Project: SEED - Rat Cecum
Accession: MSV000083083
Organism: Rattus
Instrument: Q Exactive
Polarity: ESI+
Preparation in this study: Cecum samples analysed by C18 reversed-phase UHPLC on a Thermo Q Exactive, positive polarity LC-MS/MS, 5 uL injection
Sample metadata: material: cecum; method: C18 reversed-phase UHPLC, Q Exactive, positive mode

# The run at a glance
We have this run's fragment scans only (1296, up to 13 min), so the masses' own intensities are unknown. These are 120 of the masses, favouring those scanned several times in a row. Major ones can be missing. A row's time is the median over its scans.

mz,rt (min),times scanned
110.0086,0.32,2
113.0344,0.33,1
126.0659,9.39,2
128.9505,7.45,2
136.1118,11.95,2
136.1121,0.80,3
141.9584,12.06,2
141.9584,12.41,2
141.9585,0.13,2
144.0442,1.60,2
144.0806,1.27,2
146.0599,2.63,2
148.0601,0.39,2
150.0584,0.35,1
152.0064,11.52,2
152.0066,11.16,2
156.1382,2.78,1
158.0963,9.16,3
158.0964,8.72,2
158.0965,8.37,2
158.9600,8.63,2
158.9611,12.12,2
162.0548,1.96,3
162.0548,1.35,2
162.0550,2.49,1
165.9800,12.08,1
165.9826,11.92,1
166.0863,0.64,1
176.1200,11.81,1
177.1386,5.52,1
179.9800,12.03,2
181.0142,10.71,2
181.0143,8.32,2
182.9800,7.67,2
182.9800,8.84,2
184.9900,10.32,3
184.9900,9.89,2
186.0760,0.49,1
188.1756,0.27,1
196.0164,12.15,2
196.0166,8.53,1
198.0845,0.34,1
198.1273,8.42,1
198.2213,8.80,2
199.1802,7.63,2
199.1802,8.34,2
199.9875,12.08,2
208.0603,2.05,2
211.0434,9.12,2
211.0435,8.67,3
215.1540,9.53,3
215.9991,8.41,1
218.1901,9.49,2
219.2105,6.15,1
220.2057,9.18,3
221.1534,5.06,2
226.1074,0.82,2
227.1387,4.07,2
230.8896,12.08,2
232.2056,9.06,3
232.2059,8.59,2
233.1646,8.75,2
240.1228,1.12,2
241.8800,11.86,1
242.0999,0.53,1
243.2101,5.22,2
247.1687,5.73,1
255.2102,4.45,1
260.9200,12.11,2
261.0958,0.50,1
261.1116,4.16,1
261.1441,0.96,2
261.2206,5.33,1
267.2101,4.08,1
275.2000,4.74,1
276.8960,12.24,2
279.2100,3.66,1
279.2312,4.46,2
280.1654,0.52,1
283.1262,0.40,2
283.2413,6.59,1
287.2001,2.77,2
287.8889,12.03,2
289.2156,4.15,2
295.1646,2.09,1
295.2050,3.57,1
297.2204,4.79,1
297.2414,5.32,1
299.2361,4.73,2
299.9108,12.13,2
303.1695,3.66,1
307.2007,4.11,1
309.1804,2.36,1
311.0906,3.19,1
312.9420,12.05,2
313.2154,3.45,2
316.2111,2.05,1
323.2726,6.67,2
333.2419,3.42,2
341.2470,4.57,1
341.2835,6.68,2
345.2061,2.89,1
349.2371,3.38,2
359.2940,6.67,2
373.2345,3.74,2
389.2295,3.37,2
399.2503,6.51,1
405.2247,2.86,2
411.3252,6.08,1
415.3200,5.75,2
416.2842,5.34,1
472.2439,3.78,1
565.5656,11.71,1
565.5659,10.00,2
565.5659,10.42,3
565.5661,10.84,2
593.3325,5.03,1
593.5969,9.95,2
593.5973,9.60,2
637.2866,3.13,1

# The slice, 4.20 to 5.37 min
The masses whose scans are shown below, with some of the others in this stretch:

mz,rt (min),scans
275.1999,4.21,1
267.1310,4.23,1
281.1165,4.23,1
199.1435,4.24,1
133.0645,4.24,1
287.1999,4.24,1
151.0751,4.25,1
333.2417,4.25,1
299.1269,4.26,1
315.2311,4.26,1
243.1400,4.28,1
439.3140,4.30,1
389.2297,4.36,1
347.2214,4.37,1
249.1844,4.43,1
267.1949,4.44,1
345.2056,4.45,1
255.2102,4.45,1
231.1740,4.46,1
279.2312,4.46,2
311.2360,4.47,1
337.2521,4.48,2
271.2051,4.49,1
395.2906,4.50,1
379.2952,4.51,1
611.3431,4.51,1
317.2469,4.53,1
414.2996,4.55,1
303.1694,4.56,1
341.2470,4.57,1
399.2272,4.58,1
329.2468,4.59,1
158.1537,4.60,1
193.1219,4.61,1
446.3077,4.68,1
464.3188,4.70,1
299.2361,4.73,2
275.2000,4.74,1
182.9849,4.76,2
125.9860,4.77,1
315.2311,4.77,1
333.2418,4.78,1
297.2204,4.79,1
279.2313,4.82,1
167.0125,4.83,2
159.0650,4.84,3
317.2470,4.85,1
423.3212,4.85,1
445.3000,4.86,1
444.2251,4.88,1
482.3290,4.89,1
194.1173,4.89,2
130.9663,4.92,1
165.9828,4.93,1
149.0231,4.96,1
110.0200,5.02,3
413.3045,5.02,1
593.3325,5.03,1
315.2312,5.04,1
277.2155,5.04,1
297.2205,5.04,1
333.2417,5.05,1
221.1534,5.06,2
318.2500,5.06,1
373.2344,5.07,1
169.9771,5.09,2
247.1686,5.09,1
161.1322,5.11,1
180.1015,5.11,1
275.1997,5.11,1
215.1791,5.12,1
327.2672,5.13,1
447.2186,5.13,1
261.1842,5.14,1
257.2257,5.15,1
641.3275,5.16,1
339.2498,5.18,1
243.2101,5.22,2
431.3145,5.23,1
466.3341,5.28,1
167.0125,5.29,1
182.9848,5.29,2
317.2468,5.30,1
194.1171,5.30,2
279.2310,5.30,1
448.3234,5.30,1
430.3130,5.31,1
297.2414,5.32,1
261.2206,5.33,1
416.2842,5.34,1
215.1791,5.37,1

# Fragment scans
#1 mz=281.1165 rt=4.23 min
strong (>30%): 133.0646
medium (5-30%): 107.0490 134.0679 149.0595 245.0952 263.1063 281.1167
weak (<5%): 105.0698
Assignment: Ion formula C18H17O3+; adduct and structure open.
Annotated peaks: 105.0698: C8H9+ | 107.0490: C7H7O+ | 133.0646: C9H9O+ | 149.0595: C9H9O2+ | 245.0952: C18H13O+ (loss of 2 H2O) | 263.1063: C18H15O2+ (loss of H2O) | 281.1167: precursor

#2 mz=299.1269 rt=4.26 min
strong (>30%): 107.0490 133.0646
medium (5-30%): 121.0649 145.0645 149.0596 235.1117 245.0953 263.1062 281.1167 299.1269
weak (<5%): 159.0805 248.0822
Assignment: Putatively Enterolactone (C18H18O4, [M+H]+): C1OC(=O)C(Cc2cccc(O)c2)C1Cc1cccc(O)c1 A positional isomer or stereoisomer could give the same spectrum.
Annotated peaks: 107.0490: C7H7O+ | 121.0649: C8H9O+ | 133.0646: C9H9O+ | 145.0645: C10H9O+ | 149.0596: C9H9O2+ | 159.0805: C11H11O+ | 235.1117: C17H15O+ (loss of CH2O2 + H2O) | 245.0953: C18H13O+ (loss of 3 H2O) | 263.1062: C18H15O2+ (loss of 2 H2O) | 281.1167: C18H17O3+ (loss of H2O) | 299.1269: precursor

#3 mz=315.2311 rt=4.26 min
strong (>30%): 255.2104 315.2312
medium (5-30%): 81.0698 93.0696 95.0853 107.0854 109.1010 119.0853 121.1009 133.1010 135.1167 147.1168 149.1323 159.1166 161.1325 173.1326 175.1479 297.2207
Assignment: Ion formula C21H31O2+; adduct and structure open.
Annotated peaks: 81.0698: C6H9+ | 93.0696: C7H9+ | 95.0853: C7H11+ | 107.0854: C8H11+ | 109.1010: C8H13+ | 119.0853: C9H11+ | 121.1009: C9H13+ | 133.1010: C10H13+ | 135.1167: C10H15+ | 147.1168: C11H15+ | 149.1323: C11H17+ | 159.1166: C12H15+ | 161.1325: C12H17+ | 173.1326: C13H17+ | 175.1479: C13H19+ | 255.2104: C19H27+ (loss of C2H4O2) | 297.2207: C21H29O+ (loss of H2O) | 315.2312: precursor

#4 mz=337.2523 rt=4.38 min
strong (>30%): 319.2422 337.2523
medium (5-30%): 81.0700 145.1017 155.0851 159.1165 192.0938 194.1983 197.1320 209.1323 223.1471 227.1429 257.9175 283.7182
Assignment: Best ion formula, uncertain: C24H33O+.
Annotated peaks: 81.0700: C6H9+ | 145.1017: C11H13+ | 155.0851: C12H11+ | 159.1165: C12H15+ | 192.0938: C15H12+• | 197.1320: C15H17+ | 209.1323: C16H17+ | 223.1471: C17H19+ | 227.1429: C16H19O+ | 319.2422: C24H31+ (loss of H2O) | 337.2523: precursor

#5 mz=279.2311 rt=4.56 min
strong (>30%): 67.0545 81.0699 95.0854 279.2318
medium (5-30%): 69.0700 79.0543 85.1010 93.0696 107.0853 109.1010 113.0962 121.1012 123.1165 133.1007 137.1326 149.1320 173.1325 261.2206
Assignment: Ion formula C18H31O2+; adduct and structure open. Likely class: Fatty Acyls.
Annotated peaks: 67.0545: C5H7+ | 69.0700: C5H9+ | 79.0543: C6H7+ | 81.0699: C6H9+ | 85.1010: C6H13+ | 93.0696: C7H9+ | 95.0854: C7H11+ | 107.0853: C8H11+ | 109.1010: C8H13+ | 113.0962: C7H13O+ | 121.1012: C9H13+ | 123.1165: C9H15+ | 133.1007: C10H13+ | 137.1326: C10H17+ | 149.1320: C11H17+ | 261.2206: C18H29O+ (loss of H2O) | 279.2318: precursor

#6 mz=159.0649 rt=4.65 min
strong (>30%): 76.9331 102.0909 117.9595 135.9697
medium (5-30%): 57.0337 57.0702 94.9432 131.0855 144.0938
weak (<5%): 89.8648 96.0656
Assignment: Reads as inorganic or metal-containing ion. A better scan would help confirm this.

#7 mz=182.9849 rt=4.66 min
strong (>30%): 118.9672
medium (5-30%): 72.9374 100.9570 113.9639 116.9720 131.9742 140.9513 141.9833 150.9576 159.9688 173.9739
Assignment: Reads as inorganic or metal-containing ion.

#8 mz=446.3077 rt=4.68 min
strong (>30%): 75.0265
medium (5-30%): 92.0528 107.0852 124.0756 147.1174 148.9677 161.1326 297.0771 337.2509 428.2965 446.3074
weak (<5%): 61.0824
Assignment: Best ion formula, uncertain: C27H44NO2S+.
Annotated peaks: 75.0265: C3H7S+ | 92.0528: C3H10NS+ | 107.0852: C8H11+ | 124.0756: C7H10NO+ | 147.1174: C11H15+ | 161.1326: C12H17+ | 428.2965: C27H42NOS+ (loss of H2O) | 446.3074: precursor
Possible structures for C27H45NO3S [M+H-H2O]+ (probability): CSCCNC(=O)CCC(C)C1CCC2C3C(=O)CC4CC(O)CCC4(C)C3CCC12C (in silico) 14% | something else 86%

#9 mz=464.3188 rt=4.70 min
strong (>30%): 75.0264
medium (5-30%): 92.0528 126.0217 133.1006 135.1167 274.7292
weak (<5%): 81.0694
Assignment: Best ion formula, uncertain: C27H46NO3S+.
Annotated peaks: 75.0264: C3H7S+ | 81.0694: C6H9+ | 92.0528: C3H10NS+ | 126.0217: C2H8NO3S+ | 133.1006: C10H13+ | 135.1167: C10H15+
Possible structures (probability): CSCCNC(=O)CCC(C)C1CCC2C3C(O)CC4CC(=O)CCC4(C)C3CCC12C as [M+H]+ (in silico) 11% | CSCCNC(=O)CCC(C)C1CCC2C3C(O)C(O)C4CC(O)CCC4(C)C3CCC12C as [M+H-H2O]+ 4% | something else 85%

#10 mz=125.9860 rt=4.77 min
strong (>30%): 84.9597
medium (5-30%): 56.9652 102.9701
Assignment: Likely calcium adduct ion: CaC3H4NO2+.

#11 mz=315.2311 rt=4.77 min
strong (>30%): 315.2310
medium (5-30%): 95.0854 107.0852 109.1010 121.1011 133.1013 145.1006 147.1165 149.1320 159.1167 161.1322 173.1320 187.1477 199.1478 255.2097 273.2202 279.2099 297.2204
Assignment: Ion formula C21H31O2+; adduct and structure open. Likely class: Steroids and steroid derivatives.
Annotated peaks: 95.0854: C7H11+ | 107.0852: C8H11+ | 109.1010: C8H13+ | 121.1011: C9H13+ | 133.1013: C10H13+ | 145.1006: C11H13+ | 147.1165: C11H15+ | 149.1320: C11H17+ | 159.1167: C12H15+ | 161.1322: C12H17+ | 173.1320: C13H17+ | 187.1477: C14H19+ | 199.1478: C15H19+ | 255.2097: C19H27+ (loss of C2H4O2) | 273.2202: C19H29O+ (loss of C2H2O) | 279.2099: C21H27+ (loss of 2 H2O) | 297.2204: C21H29O+ (loss of H2O) | 315.2310: precursor

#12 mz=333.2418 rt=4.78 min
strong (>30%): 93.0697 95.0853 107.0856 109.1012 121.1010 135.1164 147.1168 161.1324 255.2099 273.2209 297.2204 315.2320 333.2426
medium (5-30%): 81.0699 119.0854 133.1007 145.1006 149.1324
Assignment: Likely formula C21H32O3 ([M+H]+, ion C21H33O3+).
Annotated peaks: 81.0699: C6H9+ | 93.0697: C7H9+ | 95.0853: C7H11+ | 107.0856: C8H11+ | 109.1012: C8H13+ | 119.0854: C9H11+ | 121.1010: C9H13+ | 133.1007: C10H13+ | 135.1164: C10H15+ | 145.1006: C11H13+ | 147.1168: C11H15+ | 149.1324: C11H17+ | 161.1324: C12H17+ | 255.2099: C19H27+ (loss of C2H6O3) | 273.2209: C19H29O+ (loss of C2H4O2) | 297.2204: C21H29O+ (loss of 2 H2O) | 315.2320: C21H31O2+ (loss of H2O) | 333.2426: precursor
Possible structures for C21H32O3 [M+H]+ (probability): Alfaxalone, CC(=O)C1CCC2C3CCC4CC(O)CCC4(C)C3C(=O)CC12C 24% | CC(=O)C1CCC2C3CCC4CCC(O)CC4(C)C3C(=O)CC12C 6% | CC(=O)C1CCC2C3CCC4CCCC(O)C4(C)C3C(=O)CC12C 5% | CC(=O)C1CCC2C3CCC4CC(O)C(=O)CC4(C)C3CCC12C 5% | CC(=O)C1CCC2(C)C(CCC3C4CCC(=O)OC4(C)CCC32)C1 (in silico) 3% | something else 57%

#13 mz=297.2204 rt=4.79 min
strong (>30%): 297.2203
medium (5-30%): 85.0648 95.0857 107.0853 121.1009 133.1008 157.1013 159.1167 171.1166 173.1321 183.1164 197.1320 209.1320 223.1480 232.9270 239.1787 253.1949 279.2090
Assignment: Appears at about the same time as scan 12, and together they fit one molecule, C21H32O3, as [M+H]+ there and [M+H-2H2O]+ here. That would make the ion C21H29O+.
Annotated peaks: 85.0648: C5H9O+ | 95.0857: C7H11+ | 107.0853: C8H11+ | 121.1009: C9H13+ | 133.1008: C10H13+ | 157.1013: C12H13+ | 159.1167: C12H15+ | 171.1166: C13H15+ | 173.1321: C13H17+ | 183.1164: C14H15+ | 197.1320: C15H17+ | 209.1320: C16H17+ (loss of C5H12O) | 223.1480: C17H19+ (loss of C4H10O) | 239.1787: C18H23+ (loss of C3H6O) | 253.1949: C19H25+ (loss of C2H4O) | 297.2203: precursor

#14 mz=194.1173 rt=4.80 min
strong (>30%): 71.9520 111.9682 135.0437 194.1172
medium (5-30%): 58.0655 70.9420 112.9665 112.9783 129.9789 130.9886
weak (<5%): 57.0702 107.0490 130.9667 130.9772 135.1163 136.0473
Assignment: Likely formula C11H16NO2 ([M]+, ion C11H16NO2+).

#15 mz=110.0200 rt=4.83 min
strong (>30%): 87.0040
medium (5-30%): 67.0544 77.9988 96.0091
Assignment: Reads as inorganic or metal-containing ion. A better scan would help confirm this.

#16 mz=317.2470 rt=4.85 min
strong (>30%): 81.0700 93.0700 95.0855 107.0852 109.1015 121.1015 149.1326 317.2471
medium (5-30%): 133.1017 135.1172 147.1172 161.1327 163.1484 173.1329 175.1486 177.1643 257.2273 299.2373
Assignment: Ion formula C21H33O2+; adduct and structure open.
Annotated peaks: 81.0700: C6H9+ | 93.0700: C7H9+ | 95.0855: C7H11+ | 107.0852: C8H11+ | 109.1015: C8H13+ | 121.1015: C9H13+ | 133.1017: C10H13+ | 135.1172: C10H15+ | 147.1172: C11H15+ | 149.1326: C11H17+ | 161.1327: C12H17+ | 163.1484: C12H19+ | 173.1329: C13H17+ | 175.1486: C13H19+ | 177.1643: C13H21+ | 299.2373: C21H31O+ (loss of H2O) | 317.2471: precursor

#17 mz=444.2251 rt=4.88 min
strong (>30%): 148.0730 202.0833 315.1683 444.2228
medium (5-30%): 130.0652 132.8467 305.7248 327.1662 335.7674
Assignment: Best ion formula, uncertain: C25H31N3NaO3+. Likely class: Indoles and derivatives.
Annotated peaks: 130.0652: C9H8N+ | 148.0730: C7H11NNaO+ | 202.0833: C10H13NNaO2+ | 315.1683: C16H24N2NaO3+ | 444.2228: precursor

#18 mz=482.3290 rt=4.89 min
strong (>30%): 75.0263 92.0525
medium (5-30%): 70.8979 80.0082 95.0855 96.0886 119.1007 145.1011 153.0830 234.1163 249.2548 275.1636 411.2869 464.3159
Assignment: [M+H]+ of C27H47NO4S; a weak lead is CSCCNC(=O)CCC(C)C1CCC2C3C(O)C(O)C4CC(O)CCC4(C)C3CCC12C or something close to it.
Annotated peaks: 75.0263: C3H7S+ | 92.0525: C3H10NS+ | 95.0855: C7H11+ | 145.1011: C11H13+ | 234.1163: C10H20NO3S+ | 275.1636: C17H23O3+
Possible structures for C27H47NO4S [M+H]+ (probability): CSCCNC(=O)CCC(C)C1CCC2C3C(O)C(O)C4CC(O)CCC4(C)C3CCC12C 41% | CSCCNC(=O)CCC(C)C1CCC2C3C(O)CC4CC(O)CCC4(C)C3CC(O)C12C 23% | something else 36%

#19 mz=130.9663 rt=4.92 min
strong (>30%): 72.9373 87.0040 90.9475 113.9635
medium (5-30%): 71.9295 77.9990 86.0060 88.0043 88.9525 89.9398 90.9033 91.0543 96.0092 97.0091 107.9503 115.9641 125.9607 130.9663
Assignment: Reads as inorganic or metal-containing ion.

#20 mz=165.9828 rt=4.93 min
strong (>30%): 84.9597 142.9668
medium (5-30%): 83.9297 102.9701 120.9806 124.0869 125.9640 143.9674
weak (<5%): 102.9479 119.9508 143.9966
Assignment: Reads as inorganic or metal-containing ion.

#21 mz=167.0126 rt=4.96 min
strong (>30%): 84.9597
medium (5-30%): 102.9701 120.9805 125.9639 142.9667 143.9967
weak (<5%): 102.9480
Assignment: Reads as inorganic or metal-containing ion.

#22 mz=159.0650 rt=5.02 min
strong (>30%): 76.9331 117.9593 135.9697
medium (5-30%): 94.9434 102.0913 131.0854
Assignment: Reads as inorganic or metal-containing ion.

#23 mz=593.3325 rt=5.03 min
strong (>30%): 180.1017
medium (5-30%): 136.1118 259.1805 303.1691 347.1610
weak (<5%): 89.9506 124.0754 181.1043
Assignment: Tentatively Urobilinogen, CCC1=C(C)C(Cc2[nH]c(Cc3[nH]c(CC4NC(=O)C(C)=C4CC)c(C)c3CCC(=O)O)c(CCC(=O)O)c2C)NC1=O (C33H44N4O6, [M+H]+).
Annotated peaks: 124.0754: C7H10NO+ | 136.1118: C9H14N+ | 180.1017: C10H14NO2+ | 259.1805: C16H23N2O+ | 303.1691: C17H23N2O3+
Possible structures for C33H44N4O6 [M+H]+ (probability): Urobilinogen, CCC1=C(C)C(Cc2[nH]c(Cc3[nH]c(CC4NC(=O)C(C)=C4CC)c(C)c3CCC(=O)O)c(CCC(=O)O)c2C)NC1=O 59% | CCC1=C(C)C(Cc2[nH]c(Cc3[nH]c(CC4NC(=O)C(CC)=C4C)c(C)c3CCC(=O)O)c(CCC(=O)O)c2C)NC1=O 8% | something else 33%

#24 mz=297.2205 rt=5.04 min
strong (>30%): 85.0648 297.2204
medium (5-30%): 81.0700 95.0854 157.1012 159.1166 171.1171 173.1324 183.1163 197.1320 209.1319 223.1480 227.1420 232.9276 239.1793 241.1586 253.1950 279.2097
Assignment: Ion formula C21H29O+; adduct and structure open.
Annotated peaks: 81.0700: C6H9+ | 85.0648: C5H9O+ | 95.0854: C7H11+ | 157.1012: C12H13+ | 159.1166: C12H15+ | 171.1171: C13H15+ | 173.1324: C13H17+ | 183.1163: C14H15+ | 197.1320: C15H17+ | 209.1319: C16H17+ (loss of C5H12O) | 223.1480: C17H19+ (loss of C4H10O) | 227.1420: C16H19O+ (loss of C5H10) | 239.1793: C18H23+ (loss of C3H6O) | 241.1586: C17H21O+ (loss of C4H8) | 253.1950: C19H25+ (loss of C2H4O) | 279.2097: C21H27+ (loss of H2O) | 297.2204: precursor

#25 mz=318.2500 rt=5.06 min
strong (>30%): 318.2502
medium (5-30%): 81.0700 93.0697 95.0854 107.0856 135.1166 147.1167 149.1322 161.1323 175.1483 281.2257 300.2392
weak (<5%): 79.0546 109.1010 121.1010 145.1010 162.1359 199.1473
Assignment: Best ion formula, uncertain: C21H33O2+. The selected precursor is its M+1 isotope peak.

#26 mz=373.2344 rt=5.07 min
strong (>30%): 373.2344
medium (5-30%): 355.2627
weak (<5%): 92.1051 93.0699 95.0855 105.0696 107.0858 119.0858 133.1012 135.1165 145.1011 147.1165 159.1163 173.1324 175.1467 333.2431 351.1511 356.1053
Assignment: Best ion formula, uncertain: C21H34NaO4+.
Annotated peaks: 93.0699: C7H9+ | 95.0855: C7H11+ | 105.0696: C8H9+ | 107.0858: C8H11+ | 119.0858: C9H11+ | 133.1012: C10H13+ | 135.1165: C10H15+ | 145.1011: C11H13+ | 147.1165: C11H15+ | 159.1163: C12H15+ | 173.1324: C13H17+ | 333.2431: C21H33O3+ (loss of HNaO) | 373.2344: precursor
Possible structures for C21H34O4 [M+Na]+ (probability): Tetrahydrocorticosterone, CC12CC(O)C3C(CCC4CC(O)CCC43C)C1CCC2C(=O)CO 38% | something else 62%

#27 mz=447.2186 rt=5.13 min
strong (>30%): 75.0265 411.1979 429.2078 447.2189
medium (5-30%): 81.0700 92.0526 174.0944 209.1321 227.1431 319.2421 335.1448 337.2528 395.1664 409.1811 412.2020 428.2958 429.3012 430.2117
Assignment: Precursor loses H2O to 429.2078, 2 H2O to 411.1979. Fragments with one fitting formula: 81.0700 C6H9+. Candidate ion formulas, none certain: C25H35O5S+ 0.23.

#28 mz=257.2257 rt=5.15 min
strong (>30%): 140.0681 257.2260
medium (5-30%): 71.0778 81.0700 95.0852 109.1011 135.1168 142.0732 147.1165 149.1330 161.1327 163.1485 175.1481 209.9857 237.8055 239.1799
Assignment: Ion formula C19H29+; adduct and structure open.
Annotated peaks: 81.0700: C6H9+ | 95.0852: C7H11+ | 109.1011: C8H13+ | 135.1168: C10H15+ | 147.1165: C11H15+ | 149.1330: C11H17+ | 161.1327: C12H17+ (loss of C7H12) | 163.1485: C12H19+ (loss of C7H10) | 175.1481: C13H19+ (loss of C6H10) | 257.2260: precursor

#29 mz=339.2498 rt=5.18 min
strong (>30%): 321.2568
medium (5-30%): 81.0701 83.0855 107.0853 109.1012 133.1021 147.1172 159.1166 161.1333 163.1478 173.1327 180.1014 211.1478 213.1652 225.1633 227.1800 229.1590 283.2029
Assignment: Fragments with one fitting formula: 109.1012 C8H13+, 107.0853 C8H11+, 83.0855 C6H11+, 81.0701 C6H9+.

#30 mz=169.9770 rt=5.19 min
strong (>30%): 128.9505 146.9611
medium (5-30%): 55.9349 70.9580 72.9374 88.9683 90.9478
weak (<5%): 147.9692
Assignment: Reads as inorganic or metal-containing ion.

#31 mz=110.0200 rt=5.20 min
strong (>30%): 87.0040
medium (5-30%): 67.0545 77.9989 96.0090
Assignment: Reads as inorganic or metal-containing ion. A better scan would help confirm this.

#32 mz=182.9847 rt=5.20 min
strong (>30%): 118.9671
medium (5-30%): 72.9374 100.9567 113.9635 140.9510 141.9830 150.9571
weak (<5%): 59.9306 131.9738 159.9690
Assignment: Reads as inorganic or metal-containing ion.

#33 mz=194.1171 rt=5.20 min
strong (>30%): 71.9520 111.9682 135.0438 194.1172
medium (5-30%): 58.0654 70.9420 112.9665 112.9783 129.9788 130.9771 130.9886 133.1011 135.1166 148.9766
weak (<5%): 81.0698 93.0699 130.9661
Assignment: Likely formula C11H16NO2 ([M]+, ion C11H16NO2+).

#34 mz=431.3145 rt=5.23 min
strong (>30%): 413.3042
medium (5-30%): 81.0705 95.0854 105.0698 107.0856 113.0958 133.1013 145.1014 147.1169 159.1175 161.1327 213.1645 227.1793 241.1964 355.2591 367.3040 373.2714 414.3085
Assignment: Likely formula C27H46O6 ([M+H-2H2O]+, ion C27H43O4+).
Annotated peaks: 81.0705: C6H9+ | 95.0854: C7H11+ | 105.0698: C8H9+ | 107.0856: C8H11+ | 113.0958: C7H13O+ | 133.1013: C10H13+ | 145.1014: C11H13+ | 147.1169: C11H15+ | 159.1175: C12H15+ | 161.1327: C12H17+ | 213.1645: C16H21+ | 227.1793: C17H23+ | 413.3042: C27H41O3+ (loss of H2O)
Possible structures (probability): CC(CCCC(C)(O)C(=O)O)C1CCC2C3C(O)CC4CC(O)CCC4(C)C3CC(O)C12C as [M+H-2H2O]+ 12% | CC(=CCCC(C)C1CCC2C3C(O)CC4CC(O)CCC4(C)C3CC(O)C12C)C(=O)O as [M+H-H2O]+ 4% | CC(CCC(O)C(C)C(=O)O)C1CCC2C3C(O)CC4CC(O)CCC4(C)C3CC(O)C12C as [M+H-2H2O]+ 3% | something else 81%

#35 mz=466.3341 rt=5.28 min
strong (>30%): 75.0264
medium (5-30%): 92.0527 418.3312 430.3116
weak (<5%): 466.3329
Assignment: [M+H]+ of C27H47NO3S; a weak lead is CSCCNC(=O)CCC(C)C1CCC2C3C(O)CC4CC(O)CCC4(C)C3CCC12C or something close to it.
Annotated peaks: 75.0264: C3H7S+ | 92.0527: C3H10NS+ | 418.3312: C26H44NO3+ (loss of CH4S) | 466.3329: precursor
Possible structures for C27H47NO3S [M+H]+ (probability): CSCCNC(=O)CCC(C)C1CCC2C3C(O)CC4CC(O)CCC4(C)C3CCC12C 20% | CSCCNC(=O)CCC(C)C1CCC2C3CCC4CC(O)CCC4(C)C3CC(O)C12C 8% | CSCCNC(=O)CCC(C)C1CCC2C3CC(O)C4CC(O)CCC4(C)C3CCC12C (in silico) 5% | something else 67%

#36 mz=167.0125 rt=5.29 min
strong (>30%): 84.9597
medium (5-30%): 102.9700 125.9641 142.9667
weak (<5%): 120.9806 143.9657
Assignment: Reads as inorganic or metal-containing ion.

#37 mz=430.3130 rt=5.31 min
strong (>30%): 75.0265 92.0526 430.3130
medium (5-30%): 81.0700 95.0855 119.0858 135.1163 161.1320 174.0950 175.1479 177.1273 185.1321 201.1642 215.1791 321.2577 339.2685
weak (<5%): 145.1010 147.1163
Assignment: Elutes with scan 35, and the two masses fit one molecule, C27H47NO3S, as [M+H]+ there and [M+H-2H2O]+ here. That would make the ion C27H44NOS+.
Annotated peaks: 75.0265: C3H7S+ | 81.0700: C6H9+ | 92.0526: C3H10NS+ | 95.0855: C7H11+ | 119.0858: C9H11+ | 135.1163: C10H15+ | 145.1010: C11H13+ | 147.1163: C11H15+ | 161.1320: C12H17+ | 174.0950: C8H16NOS+ | 175.1479: C13H19+ | 177.1273: C12H17O+ | 185.1321: C14H17+ | 201.1642: C15H21+ | 215.1791: C16H23+ | 321.2577: C24H33+ | 339.2685: C24H35O+ (loss of C3H9NS) | 430.3130: precursor
Possible structures for C27H47NO3S [M+H-2H2O]+ (probability): CSCCNC(=O)CCC(C)C1CCC2C3C(O)CC4CC(O)CCC4(C)C3CCC12C 24% | CSCCNC(=O)CCC(C)C1CCC2C3CC(O)C4CC(O)CCC4(C)C3CCC12C (in silico) 11% | CSCCNC(=O)CCC(C)C1CCC2C3CCC4CC(O)CCC4(C)C3CC(O)C12C 4% | something else 61%

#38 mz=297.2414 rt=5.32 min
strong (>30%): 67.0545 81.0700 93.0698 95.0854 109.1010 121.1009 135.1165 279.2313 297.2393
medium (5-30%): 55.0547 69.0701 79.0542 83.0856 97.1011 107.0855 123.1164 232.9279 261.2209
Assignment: A weak lead: FA 18:1;O2, C18H34O4, [M+H-H2O]+.
Annotated peaks: 55.0547: C4H7+ | 67.0545: C5H7+ | 69.0701: C5H9+ | 79.0542: C6H7+ | 81.0700: C6H9+ | 83.0856: C6H11+ | 93.0698: C7H9+ | 95.0854: C7H11+ | 97.1011: C7H13+ | 107.0855: C8H11+ | 109.1010: C8H13+ | 121.1009: C9H13+ | 123.1164: C9H15+ | 135.1165: C10H15+ | 261.2209: C18H29O+ (loss of 2 H2O) | 279.2313: C18H31O2+ (loss of H2O) | 297.2393: precursor

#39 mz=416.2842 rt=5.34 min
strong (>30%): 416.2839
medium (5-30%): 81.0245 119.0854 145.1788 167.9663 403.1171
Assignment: Best ion formula, uncertain: C24H40NaO4+. The selected precursor is its M+1 isotope peak.

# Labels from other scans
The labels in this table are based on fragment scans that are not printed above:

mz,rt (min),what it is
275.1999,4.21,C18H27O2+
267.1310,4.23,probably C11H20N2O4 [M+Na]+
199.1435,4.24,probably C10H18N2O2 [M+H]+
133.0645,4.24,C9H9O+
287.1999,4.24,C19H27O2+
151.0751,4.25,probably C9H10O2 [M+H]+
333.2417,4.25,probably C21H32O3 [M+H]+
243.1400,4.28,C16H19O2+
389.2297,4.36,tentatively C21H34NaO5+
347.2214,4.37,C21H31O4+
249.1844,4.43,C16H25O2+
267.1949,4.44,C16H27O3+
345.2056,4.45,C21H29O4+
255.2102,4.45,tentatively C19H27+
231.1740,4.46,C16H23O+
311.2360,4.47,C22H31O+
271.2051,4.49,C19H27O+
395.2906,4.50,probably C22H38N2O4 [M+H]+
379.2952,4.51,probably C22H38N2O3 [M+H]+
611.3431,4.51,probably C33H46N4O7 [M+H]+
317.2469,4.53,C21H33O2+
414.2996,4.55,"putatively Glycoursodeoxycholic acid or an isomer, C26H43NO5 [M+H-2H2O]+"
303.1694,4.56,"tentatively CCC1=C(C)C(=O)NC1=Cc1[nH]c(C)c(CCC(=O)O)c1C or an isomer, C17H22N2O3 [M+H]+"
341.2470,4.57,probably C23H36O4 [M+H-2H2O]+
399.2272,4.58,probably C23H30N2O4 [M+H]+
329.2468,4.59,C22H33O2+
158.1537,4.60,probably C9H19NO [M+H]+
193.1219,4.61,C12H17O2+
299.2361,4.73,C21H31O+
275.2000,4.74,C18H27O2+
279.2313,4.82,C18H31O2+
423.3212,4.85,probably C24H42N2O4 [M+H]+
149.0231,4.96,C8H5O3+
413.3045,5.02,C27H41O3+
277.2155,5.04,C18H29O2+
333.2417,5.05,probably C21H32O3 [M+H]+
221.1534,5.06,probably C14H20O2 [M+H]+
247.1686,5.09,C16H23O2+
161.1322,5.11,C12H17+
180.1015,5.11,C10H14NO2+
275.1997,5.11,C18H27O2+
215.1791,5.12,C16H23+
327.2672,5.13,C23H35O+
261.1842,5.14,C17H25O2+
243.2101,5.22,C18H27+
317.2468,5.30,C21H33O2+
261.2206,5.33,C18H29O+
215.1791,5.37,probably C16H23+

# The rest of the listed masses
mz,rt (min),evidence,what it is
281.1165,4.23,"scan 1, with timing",probably [M+H-H2O]+ of the molecule that gives 299.1269 (putatively Enterolactone)
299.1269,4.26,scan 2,"putatively Enterolactone, C18H18O4 [M+H]+"
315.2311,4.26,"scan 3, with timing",probably [M+H-H2O]+ of the molecule that gives 333.2417 (C21H32O3)
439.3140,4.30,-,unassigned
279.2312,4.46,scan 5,C18H31O2+
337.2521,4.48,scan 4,tentatively C24H33O+
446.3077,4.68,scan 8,tentatively C27H44NO2S+
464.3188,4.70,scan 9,tentatively C27H46NO3S+
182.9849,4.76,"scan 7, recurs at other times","probably an inorganic or metal-containing ion (perhaps background, or a peak's tail)"
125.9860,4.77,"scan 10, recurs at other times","probably a calcium adduct ion (perhaps background, or a peak's tail)"
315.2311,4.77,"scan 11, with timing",probably [M+H-H2O]+ of the molecule that gives 333.2418 (C21H32O3)
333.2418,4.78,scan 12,probably C21H32O3 [M+H]+
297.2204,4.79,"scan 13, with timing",probably [M+H-2H2O]+ of the molecule that gives 333.2418 (C21H32O3)
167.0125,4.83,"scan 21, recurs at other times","probably an inorganic or metal-containing ion (perhaps background, or a peak's tail)"
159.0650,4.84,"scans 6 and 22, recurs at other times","probably an inorganic or metal-containing ion (perhaps background, or a peak's tail)"
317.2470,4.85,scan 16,C21H33O2+
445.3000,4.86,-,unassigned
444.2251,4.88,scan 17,tentatively C25H31N3NaO3+
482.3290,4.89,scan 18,"tentatively CSCCNC(=O)CCC(C)C1CCC2C3C(O)C(O)C4CC(O)CCC4(C)C3CCC12C or an isomer, C27H47NO4S [M+H]+"
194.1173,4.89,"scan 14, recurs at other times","probably C11H16NO2 [M]+ (perhaps background, or a peak's tail)"
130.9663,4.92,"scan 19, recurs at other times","probably an inorganic or metal-containing ion (perhaps background, or a peak's tail)"
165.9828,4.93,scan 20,probably an inorganic or metal-containing ion
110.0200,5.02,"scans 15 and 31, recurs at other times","probably an inorganic or metal-containing ion (perhaps background, or a peak's tail)"
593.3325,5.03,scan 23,"tentatively Urobilinogen, C33H44N4O6 [M+H]+"
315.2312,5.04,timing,probably [M+H-H2O]+ of the molecule that gives 333.2417 (C21H32O3)
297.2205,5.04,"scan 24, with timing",probably [M+H-2H2O]+ of the molecule that gives 333.2417 (C21H32O3)
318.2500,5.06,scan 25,perhaps an isotope peak of C21H33O2+
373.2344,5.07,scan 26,tentatively C21H34NaO4+
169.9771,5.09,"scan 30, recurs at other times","probably an inorganic or metal-containing ion (perhaps background, or a peak's tail)"
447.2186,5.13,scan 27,unassigned
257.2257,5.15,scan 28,C19H29+
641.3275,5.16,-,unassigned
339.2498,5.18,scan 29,unassigned
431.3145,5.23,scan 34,probably C27H46O6 [M+H-2H2O]+
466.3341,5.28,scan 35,"tentatively CSCCNC(=O)CCC(C)C1CCC2C3C(O)CC4CC(O)CCC4(C)C3CCC12C or an isomer, C27H47NO3S [M+H]+"
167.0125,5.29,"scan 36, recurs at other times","probably an inorganic or metal-containing ion (perhaps background, or a peak's tail)"
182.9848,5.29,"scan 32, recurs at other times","probably an inorganic or metal-containing ion (perhaps background, or a peak's tail)"
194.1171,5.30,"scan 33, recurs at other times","probably C11H16NO2 [M]+ (perhaps background, or a peak's tail)"
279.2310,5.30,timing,probably [M+H-2H2O]+ of the molecule that gives 297.2414 (tentatively FA 18:1;O2)
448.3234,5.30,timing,probably [M+H-H2O]+ of the molecule that gives 466.3341 (C27H47NO3S)
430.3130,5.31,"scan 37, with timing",probably [M+H-2H2O]+ of the molecule that gives 466.3341 (C27H47NO3S)
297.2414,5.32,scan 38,"tentatively FA 18:1;O2, C18H34O4 [M+H-H2O]+"
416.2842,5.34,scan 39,perhaps an isotope peak of C24H40NaO4+

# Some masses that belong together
- At 4.25 min, 2 masses probably come from one molecule, C21H32O3: 333.2417 [M+H]+ and 315.2311 [M+H-H2O]+.
- At 4.26 min, 2 masses probably come from one molecule, putatively Enterolactone (C18H18O4): 299.1269 [M+H]+ and 281.1165 [M+H-H2O]+.
- At 4.78 min, 3 masses probably come from one molecule, C21H32O3: 333.2418 [M+H]+, 315.2311 [M+H-H2O]+ and 297.2204 [M+H-2H2O]+.
- At 5.05 min, 3 masses probably come from one molecule, C21H32O3: 333.2417 [M+H]+, 315.2312 [M+H-H2O]+ and 297.2205 [M+H-2H2O]+.
- At 5.28 min, 3 masses probably come from one molecule, tentatively CSCCNC(=O)CCC(C)C1CCC2C3C(O)CC4CC(O)CCC4(C)C3CCC12C or an isomer (C27H47NO3S): 466.3341 [M+H]+, 448.3234 [M+H-H2O]+ and 430.3130 [M+H-2H2O]+.
- At 5.32 min, 2 masses probably come from one molecule, tentatively FA 18:1;O2 (C18H34O4): 297.2414 [M+H-H2O]+ and 279.2310 [M+H-2H2O]+.